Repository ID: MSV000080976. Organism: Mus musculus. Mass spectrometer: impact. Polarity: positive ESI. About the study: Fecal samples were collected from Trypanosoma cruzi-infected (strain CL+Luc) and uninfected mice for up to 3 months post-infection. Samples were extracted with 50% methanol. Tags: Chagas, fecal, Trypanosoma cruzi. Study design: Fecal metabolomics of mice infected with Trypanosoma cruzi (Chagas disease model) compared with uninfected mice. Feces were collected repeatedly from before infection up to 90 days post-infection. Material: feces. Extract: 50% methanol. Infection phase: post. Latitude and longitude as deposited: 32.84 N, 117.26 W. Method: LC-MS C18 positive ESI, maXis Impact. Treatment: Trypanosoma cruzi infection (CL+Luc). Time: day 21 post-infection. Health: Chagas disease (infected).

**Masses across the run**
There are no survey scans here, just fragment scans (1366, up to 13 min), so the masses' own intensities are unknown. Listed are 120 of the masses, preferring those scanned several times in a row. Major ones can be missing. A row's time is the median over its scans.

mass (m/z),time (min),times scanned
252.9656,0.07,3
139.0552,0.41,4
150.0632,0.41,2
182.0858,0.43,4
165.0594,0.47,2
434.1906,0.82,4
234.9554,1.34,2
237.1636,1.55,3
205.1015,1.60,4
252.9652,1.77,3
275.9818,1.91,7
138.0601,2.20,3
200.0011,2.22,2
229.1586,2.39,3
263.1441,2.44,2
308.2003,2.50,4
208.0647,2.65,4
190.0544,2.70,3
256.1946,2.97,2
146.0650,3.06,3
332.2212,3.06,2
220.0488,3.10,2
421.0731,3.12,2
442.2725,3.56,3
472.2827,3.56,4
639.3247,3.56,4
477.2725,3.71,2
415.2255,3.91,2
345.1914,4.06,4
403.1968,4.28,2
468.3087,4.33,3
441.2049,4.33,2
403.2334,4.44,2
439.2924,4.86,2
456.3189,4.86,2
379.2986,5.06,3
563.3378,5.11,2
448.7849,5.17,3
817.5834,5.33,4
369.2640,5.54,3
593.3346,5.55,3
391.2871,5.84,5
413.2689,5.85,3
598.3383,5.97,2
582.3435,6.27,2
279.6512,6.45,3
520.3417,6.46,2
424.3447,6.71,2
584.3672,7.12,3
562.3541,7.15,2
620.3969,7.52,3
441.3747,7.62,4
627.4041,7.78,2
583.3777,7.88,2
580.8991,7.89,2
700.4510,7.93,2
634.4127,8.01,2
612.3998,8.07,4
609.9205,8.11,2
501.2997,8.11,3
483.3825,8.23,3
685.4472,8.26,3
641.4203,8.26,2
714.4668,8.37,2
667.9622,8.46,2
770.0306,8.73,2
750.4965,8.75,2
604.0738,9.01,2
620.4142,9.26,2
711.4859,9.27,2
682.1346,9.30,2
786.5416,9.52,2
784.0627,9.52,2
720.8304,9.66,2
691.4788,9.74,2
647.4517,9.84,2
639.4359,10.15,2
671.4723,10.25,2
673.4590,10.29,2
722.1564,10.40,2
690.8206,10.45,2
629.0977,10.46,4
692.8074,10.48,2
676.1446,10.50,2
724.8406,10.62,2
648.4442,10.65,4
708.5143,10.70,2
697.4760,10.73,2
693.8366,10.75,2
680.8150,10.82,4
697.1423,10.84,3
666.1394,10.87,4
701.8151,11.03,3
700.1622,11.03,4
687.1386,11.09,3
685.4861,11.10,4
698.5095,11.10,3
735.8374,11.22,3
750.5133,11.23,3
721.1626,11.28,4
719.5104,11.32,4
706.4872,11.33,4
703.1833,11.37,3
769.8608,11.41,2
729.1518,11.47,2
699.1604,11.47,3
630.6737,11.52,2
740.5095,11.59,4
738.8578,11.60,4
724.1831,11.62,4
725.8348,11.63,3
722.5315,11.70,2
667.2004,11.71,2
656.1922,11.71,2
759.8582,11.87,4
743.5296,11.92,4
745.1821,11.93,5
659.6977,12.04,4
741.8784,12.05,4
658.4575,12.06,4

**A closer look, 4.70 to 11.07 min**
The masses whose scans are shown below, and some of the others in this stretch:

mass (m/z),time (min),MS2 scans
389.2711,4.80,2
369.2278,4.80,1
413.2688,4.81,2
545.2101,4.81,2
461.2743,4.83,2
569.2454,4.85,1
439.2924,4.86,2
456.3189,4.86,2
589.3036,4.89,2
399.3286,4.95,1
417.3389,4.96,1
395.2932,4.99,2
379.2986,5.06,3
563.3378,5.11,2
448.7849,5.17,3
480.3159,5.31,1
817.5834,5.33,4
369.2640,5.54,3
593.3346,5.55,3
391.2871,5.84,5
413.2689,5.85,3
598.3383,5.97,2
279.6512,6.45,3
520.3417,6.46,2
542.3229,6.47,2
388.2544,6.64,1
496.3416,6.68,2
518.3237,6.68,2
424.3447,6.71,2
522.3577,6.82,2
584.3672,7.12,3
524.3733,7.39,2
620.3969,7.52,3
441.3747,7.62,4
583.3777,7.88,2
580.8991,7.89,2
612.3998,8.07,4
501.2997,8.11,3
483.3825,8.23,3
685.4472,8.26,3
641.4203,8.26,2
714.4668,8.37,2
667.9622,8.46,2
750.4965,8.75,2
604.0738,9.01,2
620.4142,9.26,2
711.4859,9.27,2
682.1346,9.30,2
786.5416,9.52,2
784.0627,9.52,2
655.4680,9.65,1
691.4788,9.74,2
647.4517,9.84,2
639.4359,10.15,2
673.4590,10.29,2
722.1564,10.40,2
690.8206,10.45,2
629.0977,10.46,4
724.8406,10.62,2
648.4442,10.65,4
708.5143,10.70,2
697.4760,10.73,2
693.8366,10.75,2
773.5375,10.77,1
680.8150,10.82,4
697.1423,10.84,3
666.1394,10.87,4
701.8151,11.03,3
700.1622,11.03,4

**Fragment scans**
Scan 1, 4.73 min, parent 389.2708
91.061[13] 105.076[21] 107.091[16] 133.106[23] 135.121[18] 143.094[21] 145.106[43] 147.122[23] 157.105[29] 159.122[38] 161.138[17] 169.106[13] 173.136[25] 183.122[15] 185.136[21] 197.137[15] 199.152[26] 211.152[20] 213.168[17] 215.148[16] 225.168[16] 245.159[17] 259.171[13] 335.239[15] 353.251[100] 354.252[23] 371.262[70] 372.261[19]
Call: Ion formula C24H37O4+; adduct and structure open. Much of the strong signal is not assigned to this ion.

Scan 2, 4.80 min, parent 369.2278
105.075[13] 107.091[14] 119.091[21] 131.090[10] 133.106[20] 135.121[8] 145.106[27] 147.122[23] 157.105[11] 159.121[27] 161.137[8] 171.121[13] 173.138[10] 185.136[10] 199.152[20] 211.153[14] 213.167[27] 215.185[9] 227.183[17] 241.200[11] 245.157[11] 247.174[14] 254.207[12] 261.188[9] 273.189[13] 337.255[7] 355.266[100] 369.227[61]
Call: Tentative composition C18H34NaO6+. Another ion of the same compound would help confirm this. Much of the strong signal is not assigned to this ion.

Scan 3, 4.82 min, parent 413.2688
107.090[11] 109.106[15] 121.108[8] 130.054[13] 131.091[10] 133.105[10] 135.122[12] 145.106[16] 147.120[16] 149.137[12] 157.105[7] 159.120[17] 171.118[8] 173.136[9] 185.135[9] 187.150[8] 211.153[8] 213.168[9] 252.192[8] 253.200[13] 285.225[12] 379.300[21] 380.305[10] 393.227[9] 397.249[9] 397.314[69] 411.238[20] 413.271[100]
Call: Tentative composition C24H38NaO4+. A better scan would help confirm this. Much of the strong signal is not assigned to this ion.

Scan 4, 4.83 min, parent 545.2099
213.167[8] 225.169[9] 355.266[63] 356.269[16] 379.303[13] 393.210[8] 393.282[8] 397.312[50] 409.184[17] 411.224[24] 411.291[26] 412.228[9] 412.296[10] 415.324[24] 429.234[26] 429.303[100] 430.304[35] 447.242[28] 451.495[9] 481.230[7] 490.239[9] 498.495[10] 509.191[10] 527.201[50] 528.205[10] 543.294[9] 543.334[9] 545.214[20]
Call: Mass differences fit H2O to 527.201, 2 H2O to 509.191.

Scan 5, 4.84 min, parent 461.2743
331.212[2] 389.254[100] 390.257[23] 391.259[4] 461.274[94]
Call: Ion C21H42NaO9+, likely [M+Na]+ of C21H42O9; structure open.
Candidates for C21H42O9 [M+Na]+, with the chance of each:
0.24 CC(O)COC(C)COC(C)COC(C)COC(C)COC(C)COCCC(=O)O
0.11 CC(O)COC(C)COC(C)COC(C)COC(C)COC(C)COC(C)C(=O)O (in silico)
0.65 other

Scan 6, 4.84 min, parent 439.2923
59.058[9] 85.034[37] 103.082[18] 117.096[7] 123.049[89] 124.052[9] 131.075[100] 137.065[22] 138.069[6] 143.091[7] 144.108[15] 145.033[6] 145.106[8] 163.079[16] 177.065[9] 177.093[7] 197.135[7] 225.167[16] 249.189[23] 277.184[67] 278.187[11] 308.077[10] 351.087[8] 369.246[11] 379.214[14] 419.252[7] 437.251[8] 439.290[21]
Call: Comes out with scan 5, and together they fit one molecule, C21H42O9, as [M+Na]+ there and [M+H]+ here. That would make the ion C21H43O9+.

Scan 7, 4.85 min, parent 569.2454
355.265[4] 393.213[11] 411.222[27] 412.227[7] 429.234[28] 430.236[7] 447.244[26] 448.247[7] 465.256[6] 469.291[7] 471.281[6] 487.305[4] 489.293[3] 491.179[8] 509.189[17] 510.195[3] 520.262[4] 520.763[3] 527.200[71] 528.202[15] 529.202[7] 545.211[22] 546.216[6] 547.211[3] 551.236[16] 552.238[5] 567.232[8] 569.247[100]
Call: Tentative formulas, best first: C29H37N4O6S+ 0.10; C28H41O10S+ 0.09. Mass differences fit H2O to 551.236, C3H6 to 527.200, C6H8O6 to 393.213.

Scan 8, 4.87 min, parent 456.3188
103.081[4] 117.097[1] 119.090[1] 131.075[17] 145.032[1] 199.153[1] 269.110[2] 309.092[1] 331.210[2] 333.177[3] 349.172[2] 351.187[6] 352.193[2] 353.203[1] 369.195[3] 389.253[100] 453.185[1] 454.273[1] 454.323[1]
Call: Elutes with scan 5, and the two masses fit one molecule, C21H42O9, as [M+Na]+ there and [M+NH4]+ here. The ion is then C21H46NO9+.

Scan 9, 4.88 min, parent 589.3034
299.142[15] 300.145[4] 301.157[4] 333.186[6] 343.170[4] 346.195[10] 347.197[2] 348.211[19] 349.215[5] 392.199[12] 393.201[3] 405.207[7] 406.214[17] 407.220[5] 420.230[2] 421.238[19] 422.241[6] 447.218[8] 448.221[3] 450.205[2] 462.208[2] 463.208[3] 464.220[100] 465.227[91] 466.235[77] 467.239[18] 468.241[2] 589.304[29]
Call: Ion C33H41N4O6+, likely [M+H]+ of C33H40N4O6; structure open.
Candidates for C33H40N4O6 [M+H]+, with the chance of each:
0.13 CC=C1C(=CC2=NC(=Cc3[nH]c(CC4NC(=O)C(CC)=C4C)c(C)c3CCC(=O)O)C(CCC(=O)O)=C2C)NC(=O)C1C (in silico)
0.87 other
Peak assignments:
589.304 = C33H41N4O6+ (precursor)
466.235 = C26H32N3O5+
465.227 = C28H33O6+
464.220 = C26H30N3O5+
447.218 = C28H31O5+
406.214 = C24H28N3O3+
392.199 = C23H26N3O3+
348.211 = C22H26N3O+
346.195 = C22H24N3O+
333.186 = C23H25O2+
301.157 = C17H21N2O3+
299.142 = C17H19N2O3+

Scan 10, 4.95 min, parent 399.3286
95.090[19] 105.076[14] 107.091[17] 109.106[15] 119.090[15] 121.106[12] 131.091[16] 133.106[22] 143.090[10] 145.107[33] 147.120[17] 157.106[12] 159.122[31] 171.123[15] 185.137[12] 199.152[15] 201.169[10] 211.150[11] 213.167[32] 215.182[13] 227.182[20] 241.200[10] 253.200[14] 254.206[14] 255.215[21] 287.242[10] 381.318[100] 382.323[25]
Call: Ion formula C27H43O2+; adduct and structure open. A better scan would help confirm this. Much of the strong signal is not assigned to this ion.

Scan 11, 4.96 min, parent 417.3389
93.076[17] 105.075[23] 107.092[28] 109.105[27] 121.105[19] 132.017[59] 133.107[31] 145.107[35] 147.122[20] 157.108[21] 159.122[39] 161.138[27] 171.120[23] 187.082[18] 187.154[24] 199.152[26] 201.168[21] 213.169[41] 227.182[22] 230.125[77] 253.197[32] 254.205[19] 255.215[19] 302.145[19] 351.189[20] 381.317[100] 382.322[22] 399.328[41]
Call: Ion formula C27H45O3+; adduct and structure open. Much of the strong signal is not assigned to this ion.

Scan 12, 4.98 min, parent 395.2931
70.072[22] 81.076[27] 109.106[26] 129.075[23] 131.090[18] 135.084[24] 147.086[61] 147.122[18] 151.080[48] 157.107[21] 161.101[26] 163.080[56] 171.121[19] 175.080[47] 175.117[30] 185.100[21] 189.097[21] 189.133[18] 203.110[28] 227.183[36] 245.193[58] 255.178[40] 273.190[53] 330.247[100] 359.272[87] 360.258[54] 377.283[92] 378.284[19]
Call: Ion formula C22H39N2O4+; adduct and structure open. A better scan would help confirm this. Much of the strong signal is not assigned to this ion.

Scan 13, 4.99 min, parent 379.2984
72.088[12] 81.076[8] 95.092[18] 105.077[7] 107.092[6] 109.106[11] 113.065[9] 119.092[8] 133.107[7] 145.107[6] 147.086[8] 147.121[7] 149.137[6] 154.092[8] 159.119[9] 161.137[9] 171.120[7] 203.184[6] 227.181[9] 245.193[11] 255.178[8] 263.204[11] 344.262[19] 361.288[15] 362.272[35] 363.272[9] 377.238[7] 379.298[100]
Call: Tentative composition C22H39N2O3+.

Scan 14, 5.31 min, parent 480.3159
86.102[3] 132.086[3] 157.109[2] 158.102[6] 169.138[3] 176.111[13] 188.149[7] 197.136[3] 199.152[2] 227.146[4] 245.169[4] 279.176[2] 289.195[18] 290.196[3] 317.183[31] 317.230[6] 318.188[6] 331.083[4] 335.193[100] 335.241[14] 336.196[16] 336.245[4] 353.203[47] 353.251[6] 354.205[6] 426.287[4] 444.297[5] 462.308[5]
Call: [M+H]+ of C27H45NO4S; best candidate, uncertain: CSCCNC(=O)CCC(C)C1CCC2C3C(=O)CC4CC(O)CCC4(C)C3CC(O)C12C. A better scan would help confirm this.
Candidates for C27H45NO4S [M+H]+, with the chance of each:
0.66 CSCCNC(=O)CCC(C)C1CCC2C3C(=O)CC4CC(O)CCC4(C)C3CC(O)C12C
0.34 other
Peak assignments:
462.308 = C27H44NO3S+
444.297 = C27H42NO2S+
426.287 = C27H40NOS+
188.149 = C10H22NS+
176.111 = C8H18NOS+
158.102 = C8H16NS+

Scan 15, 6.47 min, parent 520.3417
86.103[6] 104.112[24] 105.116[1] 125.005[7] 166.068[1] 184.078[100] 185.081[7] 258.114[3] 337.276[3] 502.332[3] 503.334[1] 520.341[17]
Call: C26H50NO7P, seen as [M+H]+: LPC 18:2. Double-bond position and branching are not determined.
Peak assignments:
520.341 = C26H51NO7P+ (precursor)
502.332 = C26H49NO6P+
184.078 = C12H10NO+

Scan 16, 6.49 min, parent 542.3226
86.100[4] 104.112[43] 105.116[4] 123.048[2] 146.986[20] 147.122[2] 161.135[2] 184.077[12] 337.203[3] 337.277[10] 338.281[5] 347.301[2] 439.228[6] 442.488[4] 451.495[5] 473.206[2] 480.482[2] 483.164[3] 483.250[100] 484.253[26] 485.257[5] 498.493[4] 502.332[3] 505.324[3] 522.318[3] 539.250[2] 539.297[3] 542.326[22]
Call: Appears at about the same time as scan 15, and the two masses fit one molecule, C26H50NO7P, as [M+H]+ there and [M+Na]+ here. So this ion is probably C26H50NNaO7P+.
Peak assignments:
542.326 = C26H50NNaO7P+ (precursor)
483.250 = C23H41NaO7P+
337.277 = C21H37O3+
184.077 = C12H10NO+
146.986 = C4H4O4P+

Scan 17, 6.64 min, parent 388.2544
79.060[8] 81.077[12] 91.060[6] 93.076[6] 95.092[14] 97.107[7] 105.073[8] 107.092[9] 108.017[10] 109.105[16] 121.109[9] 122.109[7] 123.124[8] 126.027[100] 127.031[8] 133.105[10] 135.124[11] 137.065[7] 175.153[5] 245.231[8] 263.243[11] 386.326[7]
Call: Tentative composition C20H38NO4S+. Much of the strong signal is not assigned to this ion.

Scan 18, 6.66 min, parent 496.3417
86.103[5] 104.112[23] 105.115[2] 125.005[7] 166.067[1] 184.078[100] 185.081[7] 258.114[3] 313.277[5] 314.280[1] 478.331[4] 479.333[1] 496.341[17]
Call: Ion formula C24H51NO7P+; adduct and structure open.
Peak assignments:
496.341 = C24H51NO7P+ (precursor)
313.277 = C19H37O3+
184.078 = C12H10NO+

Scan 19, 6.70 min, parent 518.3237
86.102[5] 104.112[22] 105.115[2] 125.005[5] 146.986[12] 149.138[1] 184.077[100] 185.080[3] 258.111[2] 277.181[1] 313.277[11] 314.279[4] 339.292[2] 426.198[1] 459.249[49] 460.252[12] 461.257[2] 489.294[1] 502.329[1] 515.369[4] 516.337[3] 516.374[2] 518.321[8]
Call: Ion formula C24H50NNaO7P+; adduct and structure open.
Peak assignments:
518.321 = C24H50NNaO7P+ (precursor)
459.249 = C21H41NaO7P+
313.277 = C19H37O3+
184.077 = C12H10NO+
146.986 = C4H4O4P+

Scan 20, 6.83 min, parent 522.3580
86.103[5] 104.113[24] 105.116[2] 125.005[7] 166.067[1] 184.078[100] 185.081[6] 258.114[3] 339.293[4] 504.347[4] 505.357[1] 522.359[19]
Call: Lipid LPC 18:1 (C26H52NO7P, [M+H]+), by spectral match.
Peak assignments:
522.359 = C26H53NO7P+ (precursor)
339.293 = C21H39O3+
184.078 = C12H10NO+

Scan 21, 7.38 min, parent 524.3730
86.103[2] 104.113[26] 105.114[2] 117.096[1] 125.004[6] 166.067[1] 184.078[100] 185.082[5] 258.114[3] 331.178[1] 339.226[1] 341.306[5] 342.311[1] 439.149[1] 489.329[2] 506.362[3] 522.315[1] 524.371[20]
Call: Ion formula C26H55NO7P+; adduct and structure open.
Peak assignments:
524.371 = C26H55NO7P+ (precursor)
341.306 = C21H41O3+
184.078 = C12H10NO+

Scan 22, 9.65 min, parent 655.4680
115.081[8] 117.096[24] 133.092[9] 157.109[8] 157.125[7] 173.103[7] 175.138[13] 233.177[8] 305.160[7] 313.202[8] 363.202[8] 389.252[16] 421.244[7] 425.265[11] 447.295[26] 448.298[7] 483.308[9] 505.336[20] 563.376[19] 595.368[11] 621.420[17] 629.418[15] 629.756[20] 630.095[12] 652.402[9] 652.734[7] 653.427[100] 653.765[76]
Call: Low-mass fragments fit 173.103 C6H13N4O2+, 157.125 C9H17O2+.

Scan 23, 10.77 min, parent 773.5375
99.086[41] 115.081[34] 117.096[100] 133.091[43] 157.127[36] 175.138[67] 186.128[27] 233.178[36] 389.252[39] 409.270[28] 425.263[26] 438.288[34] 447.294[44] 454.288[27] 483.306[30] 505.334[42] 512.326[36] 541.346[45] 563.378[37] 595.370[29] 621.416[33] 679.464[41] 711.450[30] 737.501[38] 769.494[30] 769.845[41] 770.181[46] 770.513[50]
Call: No annotation.

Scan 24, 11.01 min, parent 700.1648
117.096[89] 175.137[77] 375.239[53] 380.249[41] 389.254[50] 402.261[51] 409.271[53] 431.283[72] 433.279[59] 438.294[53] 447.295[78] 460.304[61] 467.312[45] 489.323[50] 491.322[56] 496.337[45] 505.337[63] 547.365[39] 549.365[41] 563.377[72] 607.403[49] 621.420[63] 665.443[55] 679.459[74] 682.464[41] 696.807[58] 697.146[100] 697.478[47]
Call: Best formula C34H39BrF3NO4 as [M+K]+; not identified further.
Peak assignments:
460.304 = C31H39FNO+

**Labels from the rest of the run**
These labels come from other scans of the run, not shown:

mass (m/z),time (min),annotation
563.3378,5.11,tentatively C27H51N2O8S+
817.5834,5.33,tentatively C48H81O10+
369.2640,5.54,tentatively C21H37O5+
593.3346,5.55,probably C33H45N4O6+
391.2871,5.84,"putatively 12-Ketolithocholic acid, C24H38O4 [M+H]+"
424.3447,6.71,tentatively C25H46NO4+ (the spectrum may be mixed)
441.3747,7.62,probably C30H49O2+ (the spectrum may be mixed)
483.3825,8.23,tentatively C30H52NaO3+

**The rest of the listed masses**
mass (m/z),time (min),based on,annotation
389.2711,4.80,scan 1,probably C24H37O4+ (the spectrum may be mixed)
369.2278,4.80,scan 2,tentatively C18H34NaO6+ (the spectrum may be mixed)
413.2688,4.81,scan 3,tentatively C24H38NaO4+ (the spectrum may be mixed)
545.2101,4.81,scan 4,unknown
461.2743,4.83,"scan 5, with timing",probably [M+Na]+ of the molecule that gives 456.3189 (C21H42O9)
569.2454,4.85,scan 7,unknown
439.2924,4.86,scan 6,tentatively C21H43O9+ (the spectrum may be mixed)
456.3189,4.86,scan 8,probably C21H42O9 [M+NH4]+
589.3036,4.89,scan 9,probably C33H40N4O6 [M+H]+
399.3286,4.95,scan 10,probably C27H43O2+ (the spectrum may be mixed)
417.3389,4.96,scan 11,probably C27H45O3+ (the spectrum may be mixed)
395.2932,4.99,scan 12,probably C22H39N2O4+ (the spectrum may be mixed)
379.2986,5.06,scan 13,tentatively C22H39N2O3+
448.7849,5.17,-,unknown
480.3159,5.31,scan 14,"tentatively CSCCNC(=O)CCC(C)C1CCC2C3C(=O)CC4CC(O)CCC4(C)C3CC(O)C12C, C27H45NO4S [M+H]+"
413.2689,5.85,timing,probably [M+Na]+ of the molecule that gives 391.2871 (putatively 12-Ketolithocholic acid)
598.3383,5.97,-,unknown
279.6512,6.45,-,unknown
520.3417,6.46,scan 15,"putatively LPC 18:2, C26H50NO7P [M+H]+"
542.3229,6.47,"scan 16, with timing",probably [M+Na]+ of the molecule that gives 520.3417 (putatively LPC 18:2)
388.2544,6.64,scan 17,tentatively C20H38NO4S+ (the spectrum may be mixed)
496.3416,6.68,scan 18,C24H51NO7P+
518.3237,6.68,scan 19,C24H50NNaO7P+
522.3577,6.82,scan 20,"putatively LPC 18:1, C26H52NO7P [M+H]+"
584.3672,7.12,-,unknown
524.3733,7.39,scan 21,C26H55NO7P+
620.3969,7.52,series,"probably a PEG-type polymer or detergent, in a series 44.026 Da apart in neutral mass"
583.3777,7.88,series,"probably a PEG-type polymer or detergent, in a series 44.026 Da apart in neutral mass"
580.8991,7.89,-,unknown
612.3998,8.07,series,"probably a PEG-type polymer or detergent, in a series 44.026 Da apart in neutral mass"
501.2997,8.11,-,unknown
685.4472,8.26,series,"probably a PEG-type polymer or detergent, in a series 44.026 Da apart in neutral mass"
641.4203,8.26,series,"probably a PEG-type polymer or detergent, in a series 44.026 Da apart in neutral mass"
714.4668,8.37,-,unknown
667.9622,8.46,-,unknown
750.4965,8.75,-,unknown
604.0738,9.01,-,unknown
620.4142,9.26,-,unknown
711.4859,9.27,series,"probably a PEG-type polymer or detergent, in a series 44.026 Da apart in neutral mass"
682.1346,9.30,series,"probably a PEG-type polymer or detergent, in a series 44.026 Da apart in neutral mass"
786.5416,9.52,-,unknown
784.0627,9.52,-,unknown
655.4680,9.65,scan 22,unknown
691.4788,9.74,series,"probably a PEG-type polymer or detergent, in a series 44.026 Da apart in neutral mass"
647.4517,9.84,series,"probably a PEG-type polymer or detergent, in a series 44.026 Da apart in neutral mass"
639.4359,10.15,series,"probably a PEG-type polymer or detergent, in a series 44.026 Da apart in neutral mass"
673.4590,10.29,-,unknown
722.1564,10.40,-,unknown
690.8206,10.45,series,"probably a PEG-type polymer or detergent, in a series 44.026 Da apart in neutral mass"
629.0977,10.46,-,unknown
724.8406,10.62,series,"probably a PEG-type polymer or detergent, in a series 44.026 Da apart in neutral mass"
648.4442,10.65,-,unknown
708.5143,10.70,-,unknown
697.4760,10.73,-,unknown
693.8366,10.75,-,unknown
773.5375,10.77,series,"probably a PEG-type polymer or detergent, in a series 44.026 Da apart in neutral mass"
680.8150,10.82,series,"probably a PEG-type polymer or detergent, in a series 44.026 Da apart in neutral mass"
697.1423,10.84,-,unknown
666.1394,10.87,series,"probably a PEG-type polymer or detergent, in a series 44.026 Da apart in neutral mass"
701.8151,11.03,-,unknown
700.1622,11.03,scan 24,"probably C34H39BrF3NO4 [M+K]+, in a PEG-type series, so probably a contaminant"

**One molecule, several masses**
- At 4.86 min, 2 masses probably come from one molecule, C21H42O9: 456.3189 [M+NH4]+ and 461.2743 [M+Na]+.
- At 5.84 min, 2 masses probably come from one molecule, putatively 12-Ketolithocholic acid (C24H38O4): 391.2871 [M+H]+ and 413.2689 [M+Na]+.
- At 6.46 min, 2 masses probably come from one molecule, putatively LPC 18:2 (C26H50NO7P): 520.3417 [M+H]+ and 542.3229 [M+Na]+.